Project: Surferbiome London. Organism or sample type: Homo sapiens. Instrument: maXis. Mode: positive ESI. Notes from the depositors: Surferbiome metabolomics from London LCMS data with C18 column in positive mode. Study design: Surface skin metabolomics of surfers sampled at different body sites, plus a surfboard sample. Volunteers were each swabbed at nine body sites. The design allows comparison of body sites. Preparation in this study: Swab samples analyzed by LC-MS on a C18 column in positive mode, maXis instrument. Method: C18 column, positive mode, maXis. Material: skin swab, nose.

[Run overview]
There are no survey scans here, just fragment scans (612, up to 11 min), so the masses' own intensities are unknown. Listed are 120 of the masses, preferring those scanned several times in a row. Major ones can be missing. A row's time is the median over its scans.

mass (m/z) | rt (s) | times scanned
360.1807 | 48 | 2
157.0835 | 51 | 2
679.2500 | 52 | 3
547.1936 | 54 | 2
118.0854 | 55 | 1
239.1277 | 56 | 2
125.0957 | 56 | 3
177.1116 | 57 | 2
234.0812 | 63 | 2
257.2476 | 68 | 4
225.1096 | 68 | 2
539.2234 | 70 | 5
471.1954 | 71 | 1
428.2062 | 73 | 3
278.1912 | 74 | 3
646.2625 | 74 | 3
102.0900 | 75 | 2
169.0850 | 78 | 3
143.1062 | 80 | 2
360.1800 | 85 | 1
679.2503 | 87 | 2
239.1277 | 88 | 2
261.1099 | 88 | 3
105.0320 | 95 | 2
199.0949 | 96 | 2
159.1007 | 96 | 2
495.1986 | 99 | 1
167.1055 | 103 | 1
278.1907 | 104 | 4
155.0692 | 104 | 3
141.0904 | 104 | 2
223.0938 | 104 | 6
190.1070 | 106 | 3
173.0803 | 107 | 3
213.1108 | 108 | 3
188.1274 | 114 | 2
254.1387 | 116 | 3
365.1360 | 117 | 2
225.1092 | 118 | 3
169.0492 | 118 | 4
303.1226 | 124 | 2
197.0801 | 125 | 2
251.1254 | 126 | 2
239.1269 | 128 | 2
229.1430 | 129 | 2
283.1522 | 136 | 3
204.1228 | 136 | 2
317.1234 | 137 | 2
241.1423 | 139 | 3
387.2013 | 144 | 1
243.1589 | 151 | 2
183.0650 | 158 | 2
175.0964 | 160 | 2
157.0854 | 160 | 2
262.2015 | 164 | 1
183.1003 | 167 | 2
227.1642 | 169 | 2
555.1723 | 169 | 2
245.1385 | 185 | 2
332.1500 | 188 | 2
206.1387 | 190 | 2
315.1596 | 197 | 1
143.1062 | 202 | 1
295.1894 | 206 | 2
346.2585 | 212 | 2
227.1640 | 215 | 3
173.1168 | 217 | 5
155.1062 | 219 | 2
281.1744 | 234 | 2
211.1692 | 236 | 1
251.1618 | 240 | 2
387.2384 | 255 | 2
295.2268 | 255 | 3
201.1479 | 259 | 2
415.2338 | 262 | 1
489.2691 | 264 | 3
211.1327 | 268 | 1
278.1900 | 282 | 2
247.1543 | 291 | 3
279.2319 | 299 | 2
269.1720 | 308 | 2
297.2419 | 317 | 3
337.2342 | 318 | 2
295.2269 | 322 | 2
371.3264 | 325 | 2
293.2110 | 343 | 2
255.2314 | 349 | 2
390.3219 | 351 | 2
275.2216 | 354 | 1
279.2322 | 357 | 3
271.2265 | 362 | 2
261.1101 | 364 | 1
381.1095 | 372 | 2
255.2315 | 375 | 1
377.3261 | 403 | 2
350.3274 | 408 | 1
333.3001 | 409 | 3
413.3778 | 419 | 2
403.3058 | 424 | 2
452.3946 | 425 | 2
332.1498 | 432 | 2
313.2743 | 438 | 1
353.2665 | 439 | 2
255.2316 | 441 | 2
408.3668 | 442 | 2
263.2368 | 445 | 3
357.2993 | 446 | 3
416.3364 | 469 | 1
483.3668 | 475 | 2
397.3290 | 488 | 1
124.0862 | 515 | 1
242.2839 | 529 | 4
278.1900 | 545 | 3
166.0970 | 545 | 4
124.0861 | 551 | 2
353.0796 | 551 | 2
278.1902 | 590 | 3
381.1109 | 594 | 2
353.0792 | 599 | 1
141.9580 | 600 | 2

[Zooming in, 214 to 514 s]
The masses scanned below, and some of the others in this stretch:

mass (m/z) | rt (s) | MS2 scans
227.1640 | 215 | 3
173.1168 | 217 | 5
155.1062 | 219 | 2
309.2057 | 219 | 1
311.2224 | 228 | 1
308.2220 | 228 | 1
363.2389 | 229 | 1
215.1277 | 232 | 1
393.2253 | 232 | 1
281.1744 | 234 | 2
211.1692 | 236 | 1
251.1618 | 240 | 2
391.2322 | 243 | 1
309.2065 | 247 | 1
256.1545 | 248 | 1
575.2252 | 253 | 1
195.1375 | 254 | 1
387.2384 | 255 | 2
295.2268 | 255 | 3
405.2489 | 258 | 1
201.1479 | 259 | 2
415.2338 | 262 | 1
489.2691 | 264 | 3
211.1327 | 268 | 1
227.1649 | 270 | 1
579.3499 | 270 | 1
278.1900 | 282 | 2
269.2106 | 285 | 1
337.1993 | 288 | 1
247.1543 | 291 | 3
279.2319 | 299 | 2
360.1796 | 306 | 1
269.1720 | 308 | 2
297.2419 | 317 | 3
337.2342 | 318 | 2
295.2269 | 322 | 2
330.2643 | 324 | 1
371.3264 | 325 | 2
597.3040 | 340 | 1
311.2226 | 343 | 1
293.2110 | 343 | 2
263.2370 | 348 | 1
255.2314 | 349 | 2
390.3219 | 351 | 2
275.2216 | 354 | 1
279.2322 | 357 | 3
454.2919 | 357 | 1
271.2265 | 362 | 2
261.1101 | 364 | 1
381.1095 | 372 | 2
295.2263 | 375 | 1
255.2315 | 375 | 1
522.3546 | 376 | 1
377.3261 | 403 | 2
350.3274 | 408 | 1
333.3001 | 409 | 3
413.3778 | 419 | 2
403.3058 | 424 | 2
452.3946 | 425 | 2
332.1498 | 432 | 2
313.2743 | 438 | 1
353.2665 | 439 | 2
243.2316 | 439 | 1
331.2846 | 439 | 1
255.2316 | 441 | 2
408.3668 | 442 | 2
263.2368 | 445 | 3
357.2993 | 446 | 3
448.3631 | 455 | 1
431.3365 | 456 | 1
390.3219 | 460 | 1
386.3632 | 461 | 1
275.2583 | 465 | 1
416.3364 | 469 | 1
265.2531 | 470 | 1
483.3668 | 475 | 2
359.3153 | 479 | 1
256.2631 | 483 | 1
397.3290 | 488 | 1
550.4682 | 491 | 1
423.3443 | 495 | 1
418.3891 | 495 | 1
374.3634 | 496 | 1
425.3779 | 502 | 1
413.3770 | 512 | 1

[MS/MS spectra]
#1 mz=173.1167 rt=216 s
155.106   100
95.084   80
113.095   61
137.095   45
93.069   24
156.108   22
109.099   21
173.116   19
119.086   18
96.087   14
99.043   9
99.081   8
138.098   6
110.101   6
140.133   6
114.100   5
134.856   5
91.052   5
Likely formula C9H16O3 ([M+H]+, ion C9H17O3+). (p = 0.91).
Peak formulas, by exact mass:
  m/z 93.069 C7H9+
  m/z 99.043 C5H7O2+ (C4H10O lost)
  m/z 99.081 C6H11O+ (C3H6O2 lost)
  m/z 113.095 C7H13O+ (C2H4O2 lost)
  m/z 119.086 C9H11+ (3 H2O lost)
  m/z 137.095 C9H13O+ (2 H2O lost)
  m/z 155.106 C9H15O2+ (H2O lost)
  m/z 173.116 C9H17O3+ precursor

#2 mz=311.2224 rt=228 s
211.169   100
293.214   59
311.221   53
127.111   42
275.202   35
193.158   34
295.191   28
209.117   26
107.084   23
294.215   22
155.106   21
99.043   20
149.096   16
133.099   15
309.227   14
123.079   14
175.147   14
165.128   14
Ion formula C18H31O4+; adduct and structure open. (p = 0.99).
Peak formulas, by exact mass:
  m/z 99.043 C5H7O2+
  m/z 127.111 C8H15O+ (C10H16O3 lost)
  m/z 149.096 C10H13O+ (C8H18O3 lost)
  m/z 155.106 C9H15O2+ (C9H16O2 lost)
  m/z 175.147 C13H19+ (C5H12O4 lost)
  m/z 193.158 C13H21O+ (C5H10O3 lost)
  m/z 209.117 C12H17O3+ (C6H14O lost)
  m/z 211.169 C13H23O2+ (C5H8O2 lost)
  m/z 295.191 C17H27O4+ (CH4 lost)
  m/z 311.221 C18H31O4+ precursor

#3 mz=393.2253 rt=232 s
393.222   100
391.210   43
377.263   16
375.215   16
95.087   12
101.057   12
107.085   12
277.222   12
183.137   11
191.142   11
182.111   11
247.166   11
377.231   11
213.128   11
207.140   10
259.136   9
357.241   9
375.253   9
Precursor loses C6H10O4 to 247.166. By mass alone: 107.085 C8H11+.

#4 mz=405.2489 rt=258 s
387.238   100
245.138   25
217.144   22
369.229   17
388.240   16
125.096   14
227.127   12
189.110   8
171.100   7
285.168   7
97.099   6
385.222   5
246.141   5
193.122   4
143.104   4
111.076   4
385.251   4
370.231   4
Ion formula C20H37O8+; adduct and structure open. (p = 1.00). Class: Fatty Acyls.
Peak formulas, by exact mass:
  m/z 125.096 C8H13O+
  m/z 171.100 C9H15O3+
  m/z 189.110 C9H17O4+
  m/z 193.122 C12H17O2+
  m/z 217.144 C11H21O4+ (C9H16O4 lost)
  m/z 227.127 C12H19O4+ (C8H18O4 lost)
  m/z 245.138 C12H21O5+ (C8H16O3 lost)
  m/z 285.168 C15H25O5+ (C5H12O3 lost)
  m/z 387.238 C20H35O7+ (H2O lost)

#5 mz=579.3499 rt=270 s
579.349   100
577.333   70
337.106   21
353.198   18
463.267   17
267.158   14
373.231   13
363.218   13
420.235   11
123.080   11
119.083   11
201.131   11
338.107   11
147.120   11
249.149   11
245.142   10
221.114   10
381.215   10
By mass alone: 123.080 C8H11O+.

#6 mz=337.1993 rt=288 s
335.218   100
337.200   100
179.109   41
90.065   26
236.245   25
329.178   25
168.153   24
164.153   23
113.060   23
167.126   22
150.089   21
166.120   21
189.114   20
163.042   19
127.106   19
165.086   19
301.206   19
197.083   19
By mass alone: 113.060 C6H9O2+.

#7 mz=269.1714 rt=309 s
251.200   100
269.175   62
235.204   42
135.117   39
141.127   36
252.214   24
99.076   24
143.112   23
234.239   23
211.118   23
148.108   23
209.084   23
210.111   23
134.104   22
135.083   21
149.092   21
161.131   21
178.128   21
By mass alone: 141.127 C9H17O+.

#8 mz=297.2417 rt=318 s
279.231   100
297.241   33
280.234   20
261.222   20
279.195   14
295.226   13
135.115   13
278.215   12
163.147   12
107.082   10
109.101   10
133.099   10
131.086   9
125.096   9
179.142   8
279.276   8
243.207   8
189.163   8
Ion formula C18H33O3+; adduct and structure open. (p = 0.93).
Peak formulas, by exact mass:
  m/z 109.101 C8H13+ (C10H20O3 lost)
  m/z 125.096 C8H13O+ (C10H20O2 lost)
  m/z 131.086 C10H11+
  m/z 135.115 C10H15+ (C8H18O3 lost)
  m/z 163.147 C12H19+ (C6H14O3 lost)
  m/z 179.142 C12H19O+ (C6H14O2 lost)
  m/z 279.231 C18H31O2+ (H2O lost)
  m/z 297.241 C18H33O3+ precursor

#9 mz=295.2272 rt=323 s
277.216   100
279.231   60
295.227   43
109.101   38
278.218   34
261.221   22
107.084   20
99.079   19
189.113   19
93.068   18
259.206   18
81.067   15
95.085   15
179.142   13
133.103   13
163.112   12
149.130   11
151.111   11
Ion formula C18H31O3+; adduct and structure open. (p = 1.00). Class: Fatty Acyls.
Peak formulas, by exact mass:
  m/z 95.085 C7H11+
  m/z 99.079 C6H11O+ (C12H20O2 lost)
  m/z 107.084 C8H11+ (C10H20O3 lost)
  m/z 109.101 C8H13+ (C10H18O3 lost)
  m/z 151.111 C10H15O+ (C8H16O2 lost)
  m/z 163.112 C11H15O+ (C7H16O2 lost)
  m/z 179.142 C12H19O+ (C6H12O2 lost)
  m/z 259.206 C18H27O+ (2 H2O lost)
  m/z 277.216 C18H29O2+ (H2O lost)
  m/z 295.227 C18H31O3+ precursor

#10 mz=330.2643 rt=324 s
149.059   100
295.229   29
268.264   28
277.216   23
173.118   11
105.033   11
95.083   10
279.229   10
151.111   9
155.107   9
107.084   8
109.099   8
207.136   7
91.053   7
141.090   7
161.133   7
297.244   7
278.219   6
Ion formula C18H36NO4+; adduct and structure open. (p = 0.96).
Peak formulas, by exact mass:
  m/z 91.053 C7H7+
  m/z 105.033 C7H5O+
  m/z 141.090 C8H13O2+ (C10H23NO2 lost)
  m/z 149.059 C9H9O2+
  m/z 151.111 C10H15O+
  m/z 155.107 C9H15O2+ (C9H21NO2 lost)
  m/z 268.264 C17H34NO+ (CH2O3 lost)
  m/z 277.216 C18H29O2+ (2 H2O + NH3 lost)

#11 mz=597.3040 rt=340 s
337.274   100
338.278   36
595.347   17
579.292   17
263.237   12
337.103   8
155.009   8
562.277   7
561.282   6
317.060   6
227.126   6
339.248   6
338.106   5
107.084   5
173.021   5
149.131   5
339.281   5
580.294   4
A weak lead: LPI 18:2, C27H49O12P, [M+H]+. (p = 0.56).
Peak formulas, by exact mass:
  m/z 155.009 C3H8O5P+
  m/z 173.021 C3H10O6P+
  m/z 227.126 C12H19O4+
  m/z 263.237 C18H31O+
  m/z 337.103 C13H22O8P+
  m/z 337.274 C21H37O3+
  m/z 561.282 C27H46O10P+ (2 H2O lost)
  m/z 579.292 C27H48O11P+ (H2O lost)

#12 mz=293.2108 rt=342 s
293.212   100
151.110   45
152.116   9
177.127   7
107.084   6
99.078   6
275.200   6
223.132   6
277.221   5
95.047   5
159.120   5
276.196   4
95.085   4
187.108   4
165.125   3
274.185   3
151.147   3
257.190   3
Ion formula C18H29O3+; adduct and structure open. (p = 0.96).
Peak formulas, by exact mass:
  m/z 95.085 C7H11+ (C11H18O3 lost)
  m/z 151.110 C10H15O+ (C8H14O2 lost)
  m/z 151.147 C11H19+ (C7H10O3 lost)
  m/z 177.127 C12H17O+ (C6H12O2 lost)
  m/z 223.132 C13H19O3+ (C5H10 lost)
  m/z 257.190 C18H25O+ (2 H2O lost)
  m/z 275.200 C18H27O2+ (H2O lost)
  m/z 293.212 C18H29O3+ precursor

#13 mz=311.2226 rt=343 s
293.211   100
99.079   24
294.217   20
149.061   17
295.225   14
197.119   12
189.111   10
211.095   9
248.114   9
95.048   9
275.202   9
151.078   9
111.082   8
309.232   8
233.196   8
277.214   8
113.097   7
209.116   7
Likely formula C18H30O4 ([M+H]+, ion C18H31O4+). (p = 0.94).
Peak formulas, by exact mass:
  m/z 95.048 C6H7O+
  m/z 189.111 C9H17O4+ (C9H14 lost)
  m/z 209.116 C12H17O3+ (C6H14O lost)
  m/z 211.095 C11H15O4+ (C7H16 lost)
  m/z 293.211 C18H29O3+ (H2O lost)

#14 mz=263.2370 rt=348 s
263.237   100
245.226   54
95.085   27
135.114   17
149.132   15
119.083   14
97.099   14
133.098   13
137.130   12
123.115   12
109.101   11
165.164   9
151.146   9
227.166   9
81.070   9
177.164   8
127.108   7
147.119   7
Ion formula probably C18H31O+. This ion alone may not settle the call.

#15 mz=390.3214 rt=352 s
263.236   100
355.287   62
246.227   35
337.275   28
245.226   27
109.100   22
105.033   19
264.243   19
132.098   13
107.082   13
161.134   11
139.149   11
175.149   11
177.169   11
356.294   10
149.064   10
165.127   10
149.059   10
Ion formula probably C21H44NO5+.

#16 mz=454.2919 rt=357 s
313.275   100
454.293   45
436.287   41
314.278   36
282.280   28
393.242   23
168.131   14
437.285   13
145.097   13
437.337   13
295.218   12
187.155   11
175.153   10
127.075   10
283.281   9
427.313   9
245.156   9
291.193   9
LPE 16:0, C21H44NO7P, [M+H]+; lysophosphatidylethanolamine by its class-specific fragments.
Peak formulas, by exact mass:
  m/z 127.075 C7H11O2+
  m/z 291.193 C18H27O3+
  m/z 454.293 C21H45NO7P+ precursor

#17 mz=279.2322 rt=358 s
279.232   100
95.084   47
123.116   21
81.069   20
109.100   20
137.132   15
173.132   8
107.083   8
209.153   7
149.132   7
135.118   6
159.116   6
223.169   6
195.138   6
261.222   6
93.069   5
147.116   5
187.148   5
Ion formula C18H31O2+; adduct and structure open. (p = 1.00). Class: Fatty Acyls.
Peak formulas, by exact mass:
  m/z 81.069 C6H9+ (C12H22O2 lost)
  m/z 93.069 C7H9+ (C11H22O2 lost)
  m/z 95.084 C7H11+ (C11H20O2 lost)
  m/z 109.100 C8H13+ (C10H18O2 lost)
  m/z 123.116 C9H15+ (C9H16O2 lost)
  m/z 137.132 C10H17+ (C8H14O2 lost)
  m/z 147.116 C11H15+ (C7H16O2 lost)
  m/z 149.132 C11H17+ (C7H14O2 lost)
  m/z 195.138 C12H19O2+ (C6H12 lost)
  m/z 209.153 C13H21O2+ (C5H10 lost)
  m/z 223.169 C14H23O2+ (C4H8 lost)
  m/z 261.222 C18H29O+ (H2O lost)
  m/z 279.232 C18H31O2+ precursor

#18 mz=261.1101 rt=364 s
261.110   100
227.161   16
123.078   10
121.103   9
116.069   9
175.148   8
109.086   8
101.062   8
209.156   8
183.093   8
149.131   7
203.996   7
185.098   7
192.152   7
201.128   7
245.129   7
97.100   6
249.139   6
Ion formula probably C13H18NaO4+. This ion alone may not settle the call.

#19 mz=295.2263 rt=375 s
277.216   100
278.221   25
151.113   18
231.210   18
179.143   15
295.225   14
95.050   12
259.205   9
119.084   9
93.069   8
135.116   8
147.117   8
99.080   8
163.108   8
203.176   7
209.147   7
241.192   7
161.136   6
Ion formula C18H31O3+; adduct and structure open. (p = 1.00).
Peak formulas, by exact mass:
  m/z 93.069 C7H9+
  m/z 99.080 C6H11O+ (C12H20O2 lost)
  m/z 135.116 C10H15+ (C8H16O3 lost)
  m/z 147.117 C11H15+ (C7H16O3 lost)
  m/z 179.143 C12H19O+ (C6H12O2 lost)
  m/z 231.210 C17H27+ (CH2O2 + H2O lost)
  m/z 259.205 C18H27O+ (2 H2O lost)
  m/z 277.216 C18H29O2+ (H2O lost)
  m/z 295.225 C18H31O3+ precursor

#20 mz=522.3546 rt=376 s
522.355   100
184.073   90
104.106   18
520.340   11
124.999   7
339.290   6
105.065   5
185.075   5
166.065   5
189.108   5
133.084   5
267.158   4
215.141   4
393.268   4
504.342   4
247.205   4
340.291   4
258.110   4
Lipid: LPC 18:1 (C26H52NO7P, [M+H]+).
Peak formulas, by exact mass:
  m/z 104.106 C5H14NO+
  m/z 124.999 C2H6O4P+
  m/z 166.065 C12H8N+
  m/z 184.073 C5H15NO4P+
  m/z 215.141 C15H19O+
  m/z 247.205 C17H27O+
  m/z 267.158 C15H23O4+
  m/z 339.290 C21H39O3+ (C5H14NO4P lost)
  m/z 504.342 C26H51NO6P+ (H2O lost)
  m/z 522.355 C26H53NO7P+ precursor

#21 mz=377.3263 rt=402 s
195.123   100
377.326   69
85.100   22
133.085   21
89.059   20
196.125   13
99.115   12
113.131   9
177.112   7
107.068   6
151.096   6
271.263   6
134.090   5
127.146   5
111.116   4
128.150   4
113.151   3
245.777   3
Likely formula C21H44O5 ([M+H]+, ion C21H45O5+). (p = 0.95). Class: Organooxygen compounds.
Peak formulas, by exact mass:
  m/z 111.116 C8H15+
  m/z 113.131 C8H17+
  m/z 151.096 C6H15O4+
  m/z 195.123 C8H19O5+ (C13H26 lost)
  m/z 271.263 C17H35O2+ (C4H10O3 lost)
  m/z 377.326 C21H45O5+ precursor
Chance of each structure for C21H44O5 [M+H]+:
  2-[2-[2-(2-tridecoxyethoxy)ethoxy]ethoxy]ethanol, CCCCCCCCCCCCCOCCOCCOCCOCCO, p=43%
  2-[2-[2-[2-(11-methyldodecoxy)ethoxy]ethoxy]ethoxy]ethanol, CC(C)CCCCCCCCCCOCCOCCOCCOCCO, p=5%
  other, p=52%

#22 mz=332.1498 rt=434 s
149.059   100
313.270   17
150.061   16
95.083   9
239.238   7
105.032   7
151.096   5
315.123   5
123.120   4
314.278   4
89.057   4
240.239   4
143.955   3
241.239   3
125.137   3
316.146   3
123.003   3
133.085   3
Ion formula C18H22NO5+; adduct and structure open. (p = 0.96).
Peak formulas, by exact mass:
  m/z 149.059 C9H9O2+ (C9H13NO3 lost)
  m/z 151.096 C6H15O4+ (C12H7NO lost)
  m/z 315.123 C18H19O5+ (NH3 lost)

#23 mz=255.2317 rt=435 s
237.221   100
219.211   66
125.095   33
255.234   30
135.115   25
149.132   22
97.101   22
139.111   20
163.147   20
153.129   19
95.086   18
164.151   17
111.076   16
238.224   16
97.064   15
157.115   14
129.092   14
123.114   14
Ion formula C16H31O2+; adduct and structure open. (p = 1.00).
Peak formulas, by exact mass:
  m/z 95.086 C7H11+ (C9H20O2 lost)
  m/z 97.064 C6H9O+ (C10H22O lost)
  m/z 97.101 C7H13+ (C9H18O2 lost)
  m/z 125.095 C8H13O+ (C8H18O lost)
  m/z 135.115 C10H15+
  m/z 139.111 C9H15O+ (C7H16O lost)
  m/z 237.221 C16H29O+ (H2O lost)
  m/z 255.234 C16H31O2+ precursor

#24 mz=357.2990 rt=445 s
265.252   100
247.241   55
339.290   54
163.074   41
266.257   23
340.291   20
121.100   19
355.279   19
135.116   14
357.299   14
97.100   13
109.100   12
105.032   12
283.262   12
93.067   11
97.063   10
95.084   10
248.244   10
C21H40O4, [M+H]+: MG 18:1 or an isomer (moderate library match). Compound class: monoacylglycerol.
Peak formulas, by exact mass:
  m/z 97.100 C7H13+
  m/z 109.100 C8H13+
  m/z 121.100 C9H13+
  m/z 135.116 C10H15+
  m/z 247.241 C18H31+
  m/z 265.252 C18H33O+ (C3H8O3 lost)
  m/z 283.262 C18H35O2+ (C3H6O2 lost)
  m/z 339.290 C21H39O3+ (H2O lost)
  m/z 357.299 C21H41O4+ precursor

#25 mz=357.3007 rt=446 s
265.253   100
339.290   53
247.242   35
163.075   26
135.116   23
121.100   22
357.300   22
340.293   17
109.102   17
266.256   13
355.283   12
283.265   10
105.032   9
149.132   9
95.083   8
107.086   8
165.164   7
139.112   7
[M+H]+ of C21H40O4. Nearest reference: MG 18:1; the fit is partial. Double-bond position and branching are not determined. Compound class: monoacylglycerol.
Peak formulas, by exact mass:
  m/z 121.100 C9H13+
  m/z 135.116 C10H15+
  m/z 139.112 C9H15O+
  m/z 149.132 C11H17+
  m/z 247.242 C18H31+
  m/z 265.253 C18H33O+ (C3H8O3 lost)
  m/z 339.290 C21H39O3+ (H2O lost)
  m/z 357.300 C21H41O4+ precursor

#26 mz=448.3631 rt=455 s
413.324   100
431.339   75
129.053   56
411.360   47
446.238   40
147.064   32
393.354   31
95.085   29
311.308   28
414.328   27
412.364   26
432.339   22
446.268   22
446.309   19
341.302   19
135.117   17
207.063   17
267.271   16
[M+NH4]+ of C24H46O6; a weak lead is Sorbitan stearate, CCCCCCCCCCCCCCCCCC(=O)OCC(O)C1OCC(O)C1O or something close to it. Some main peaks are unassigned, so the spectrum may be mixed.

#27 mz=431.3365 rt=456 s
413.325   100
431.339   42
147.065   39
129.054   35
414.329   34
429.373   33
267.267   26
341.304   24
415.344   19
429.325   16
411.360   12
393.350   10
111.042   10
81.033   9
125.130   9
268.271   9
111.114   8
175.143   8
Appears at about the same time as scan 26, and together they fit one molecule, C24H46O6, as [M+NH4]+ there and [M+H]+ here. The ion is then C24H47O6+.
Peak formulas, by exact mass:
  m/z 81.033 C5H5O+
  m/z 129.054 C6H9O3+
  m/z 147.065 C6H11O4+
  m/z 267.267 C18H35O+ (C6H12O5 lost)
  m/z 341.304 C21H41O3+ (C3H6O3 lost)
  m/z 413.325 C24H45O5+ (H2O lost)
  m/z 431.339 C24H47O6+ precursor

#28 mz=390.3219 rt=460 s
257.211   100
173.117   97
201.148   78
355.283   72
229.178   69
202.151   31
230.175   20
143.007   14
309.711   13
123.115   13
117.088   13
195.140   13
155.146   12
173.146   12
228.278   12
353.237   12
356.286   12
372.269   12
Ion formula probably C21H44NO5+. (p = 0.87).
Peak formulas, by exact mass:
  m/z 123.115 C9H15+
  m/z 173.117 C9H17O3+
  m/z 201.148 C11H21O3+ (C10H23NO2 lost)
  m/z 229.178 C13H25O3+ (C8H19NO2 lost)
  m/z 230.175 C12H24NO3+ (C9H20O2 lost)
  m/z 257.211 C15H29O3+ (C6H15NO2 lost)
  m/z 355.283 C21H39O4+ (H2O + NH3 lost)

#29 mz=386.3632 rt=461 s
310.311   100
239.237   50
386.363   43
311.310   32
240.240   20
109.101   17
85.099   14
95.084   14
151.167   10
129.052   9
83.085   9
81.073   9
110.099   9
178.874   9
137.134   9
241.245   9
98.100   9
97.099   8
Ion formula C23H48NO3+; adduct and structure open. (p = 0.97).
Peak formulas, by exact mass:
  m/z 83.085 C6H11+
  m/z 109.101 C8H13+
  m/z 239.237 C16H31O+ (C7H17NO2 lost)
  m/z 310.311 C20H40NO+ (C3H8O2 lost)
  m/z 386.363 C23H48NO3+ precursor

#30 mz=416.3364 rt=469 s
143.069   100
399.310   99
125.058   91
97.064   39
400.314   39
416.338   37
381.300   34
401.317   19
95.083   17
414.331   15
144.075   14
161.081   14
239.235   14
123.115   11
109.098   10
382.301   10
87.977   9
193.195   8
Ion formula C23H46NO5+; adduct and structure open. (p = 1.00).
Peak formulas, by exact mass:
  m/z 97.064 C6H9O+
  m/z 123.115 C9H15+
  m/z 125.058 C7H9O2+
  m/z 143.069 C7H11O3+
  m/z 161.081 C7H13O4+
  m/z 193.195 C14H25+
  m/z 239.235 C16H31O+ (C7H15NO4 lost)
  m/z 381.300 C23H41O4+ (H2O + NH3 lost)
  m/z 399.310 C23H43O5+ (NH3 lost)
  m/z 416.338 C23H46NO5+ precursor

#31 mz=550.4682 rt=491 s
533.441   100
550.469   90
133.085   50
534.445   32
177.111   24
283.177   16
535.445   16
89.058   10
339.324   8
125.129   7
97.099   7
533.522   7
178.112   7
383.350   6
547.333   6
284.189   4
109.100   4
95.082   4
[M+NH4]+ of C30H60O7; a weak lead is CCCCCCCCC=CCCCCCCCCOCCOCCOCCOCCOCCOCCO or something close to it. (p = 0.51).
Peak formulas, by exact mass:
  m/z 533.441 C30H61O7+ (NH3 lost)
  m/z 550.469 C30H64NO7+ precursor

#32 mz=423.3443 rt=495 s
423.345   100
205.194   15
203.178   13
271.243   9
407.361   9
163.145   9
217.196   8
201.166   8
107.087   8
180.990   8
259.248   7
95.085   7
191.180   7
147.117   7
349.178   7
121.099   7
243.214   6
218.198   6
Ion formula probably C24H48NaO4+.

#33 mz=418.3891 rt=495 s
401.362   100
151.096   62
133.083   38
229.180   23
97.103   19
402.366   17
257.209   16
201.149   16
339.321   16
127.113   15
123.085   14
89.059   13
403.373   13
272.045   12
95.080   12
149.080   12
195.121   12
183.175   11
Ion formula probably C24H52NO4+.

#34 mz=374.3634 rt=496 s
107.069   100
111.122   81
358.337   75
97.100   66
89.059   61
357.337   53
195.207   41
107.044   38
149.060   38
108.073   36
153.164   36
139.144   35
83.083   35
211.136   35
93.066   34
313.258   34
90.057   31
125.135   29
Ion formula probably C22H48NO3+. Some main peaks are unassigned, so the spectrum may be mixed.

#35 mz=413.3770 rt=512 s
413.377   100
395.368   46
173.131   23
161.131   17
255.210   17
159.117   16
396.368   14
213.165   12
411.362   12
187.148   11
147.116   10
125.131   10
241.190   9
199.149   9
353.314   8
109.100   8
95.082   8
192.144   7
Ion formula C29H49O+; adduct and structure open. (p = 0.99). Class: Steroids and steroid derivatives.
Peak formulas, by exact mass:
  m/z 109.100 C8H13+
  m/z 147.116 C11H15+
  m/z 159.117 C12H15+
  m/z 161.131 C12H17+
  m/z 173.131 C13H17+
  m/z 187.148 C14H19+
  m/z 255.210 C19H27+ (C10H22O lost)
  m/z 395.368 C29H47+ (H2O lost)
  m/z 413.377 C29H49O+ precursor

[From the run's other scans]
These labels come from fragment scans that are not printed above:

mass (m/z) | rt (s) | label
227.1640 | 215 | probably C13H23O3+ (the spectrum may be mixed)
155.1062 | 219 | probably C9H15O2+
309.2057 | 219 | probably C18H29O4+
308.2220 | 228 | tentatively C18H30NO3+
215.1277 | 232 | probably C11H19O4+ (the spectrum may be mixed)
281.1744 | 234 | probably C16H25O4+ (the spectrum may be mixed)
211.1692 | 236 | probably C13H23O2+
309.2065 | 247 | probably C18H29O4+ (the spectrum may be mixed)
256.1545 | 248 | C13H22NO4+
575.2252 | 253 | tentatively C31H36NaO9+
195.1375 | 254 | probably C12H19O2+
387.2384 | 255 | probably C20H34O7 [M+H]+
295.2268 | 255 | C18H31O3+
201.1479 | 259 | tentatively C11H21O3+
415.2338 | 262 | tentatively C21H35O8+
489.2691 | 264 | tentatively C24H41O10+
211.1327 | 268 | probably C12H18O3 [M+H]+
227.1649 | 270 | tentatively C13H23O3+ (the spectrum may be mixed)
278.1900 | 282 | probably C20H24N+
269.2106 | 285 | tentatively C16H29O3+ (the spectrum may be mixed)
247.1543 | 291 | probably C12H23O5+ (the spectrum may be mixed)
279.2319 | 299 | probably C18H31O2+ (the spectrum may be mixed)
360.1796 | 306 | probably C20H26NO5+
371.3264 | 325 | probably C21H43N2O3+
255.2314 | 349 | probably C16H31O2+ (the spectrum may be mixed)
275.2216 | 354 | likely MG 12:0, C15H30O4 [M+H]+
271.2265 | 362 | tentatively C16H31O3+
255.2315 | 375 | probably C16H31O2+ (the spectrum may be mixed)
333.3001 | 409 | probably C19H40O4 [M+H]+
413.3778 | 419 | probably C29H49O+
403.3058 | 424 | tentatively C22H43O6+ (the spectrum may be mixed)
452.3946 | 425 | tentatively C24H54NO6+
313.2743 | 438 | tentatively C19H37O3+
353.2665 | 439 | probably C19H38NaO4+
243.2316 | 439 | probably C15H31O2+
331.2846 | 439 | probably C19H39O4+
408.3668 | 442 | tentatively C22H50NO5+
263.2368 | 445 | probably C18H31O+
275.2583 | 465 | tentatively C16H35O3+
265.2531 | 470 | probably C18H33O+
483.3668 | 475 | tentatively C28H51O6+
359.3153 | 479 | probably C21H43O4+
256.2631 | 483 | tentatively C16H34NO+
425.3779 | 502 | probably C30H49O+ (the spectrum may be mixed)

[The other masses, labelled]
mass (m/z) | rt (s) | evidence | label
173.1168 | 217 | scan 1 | probably C9H16O3 [M+H]+
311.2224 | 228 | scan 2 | C18H31O4+
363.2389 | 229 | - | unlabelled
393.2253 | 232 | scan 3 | unlabelled
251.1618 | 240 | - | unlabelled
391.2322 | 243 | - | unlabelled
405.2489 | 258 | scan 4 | C20H37O8+
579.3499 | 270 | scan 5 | unlabelled
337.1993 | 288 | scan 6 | unlabelled
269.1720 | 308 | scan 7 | unlabelled
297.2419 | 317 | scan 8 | C18H33O3+
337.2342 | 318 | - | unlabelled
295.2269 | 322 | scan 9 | C18H31O3+
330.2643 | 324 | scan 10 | C18H36NO4+
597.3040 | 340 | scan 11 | tentatively LPI 18:2, C27H49O12P [M+H]+
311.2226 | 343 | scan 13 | probably C18H30O4 [M+H]+
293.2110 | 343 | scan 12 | C18H29O3+
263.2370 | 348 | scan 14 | tentatively C18H31O+
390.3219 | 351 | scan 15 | tentatively C21H44NO5+
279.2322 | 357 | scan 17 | C18H31O2+
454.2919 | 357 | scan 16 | LPE 16:0, C21H44NO7P [M+H]+
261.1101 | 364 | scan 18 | tentatively C13H18NaO4+
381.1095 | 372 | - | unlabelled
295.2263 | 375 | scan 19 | C18H31O3+
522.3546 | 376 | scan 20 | LPC 18:1, C26H52NO7P [M+H]+
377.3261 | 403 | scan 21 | probably C21H44O5 [M+H]+
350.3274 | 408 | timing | probably [M+NH4]+ of the molecule that gives 333.3001 (C19H40O4)
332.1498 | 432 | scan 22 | C18H22NO5+
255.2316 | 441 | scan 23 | C16H31O2+
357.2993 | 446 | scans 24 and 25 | tentatively MG 18:1 or an isomer, C21H40O4 [M+H]+
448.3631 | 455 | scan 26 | tentatively Sorbitan stearate or an isomer, C24H46O6 [M+NH4]+ (the spectrum may be mixed), usually a lab contaminant
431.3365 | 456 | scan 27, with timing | probably [M+H]+ of the molecule that gives 448.3631 (tentatively Sorbitan stearate or an isomer), usually a lab contaminant
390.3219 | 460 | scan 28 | tentatively C21H44NO5+
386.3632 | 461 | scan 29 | C23H48NO3+
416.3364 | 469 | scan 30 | C23H46NO5+
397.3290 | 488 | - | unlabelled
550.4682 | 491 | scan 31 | tentatively CCCCCCCCC=CCCCCCCCCOCCOCCOCCOCCOCCOCCO or an isomer, C30H60O7 [M+NH4]+, usually a lab contaminant
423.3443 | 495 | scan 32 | tentatively C24H48NaO4+
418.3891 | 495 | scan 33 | tentatively C24H52NO4+
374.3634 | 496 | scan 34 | tentatively C22H48NO3+ (the spectrum may be mixed)
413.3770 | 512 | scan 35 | C29H49O+

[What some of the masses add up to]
- At 409 s, 2 masses probably come from one molecule, C19H40O4: 333.3001 [M+H]+ and 350.3274 [M+NH4]+.
- At 455 s, 2 masses probably come from one molecule, tentatively Sorbitan stearate or an isomer (C24H46O6), usually a lab contaminant: 448.3631 [M+NH4]+ and 431.3365 [M+H]+.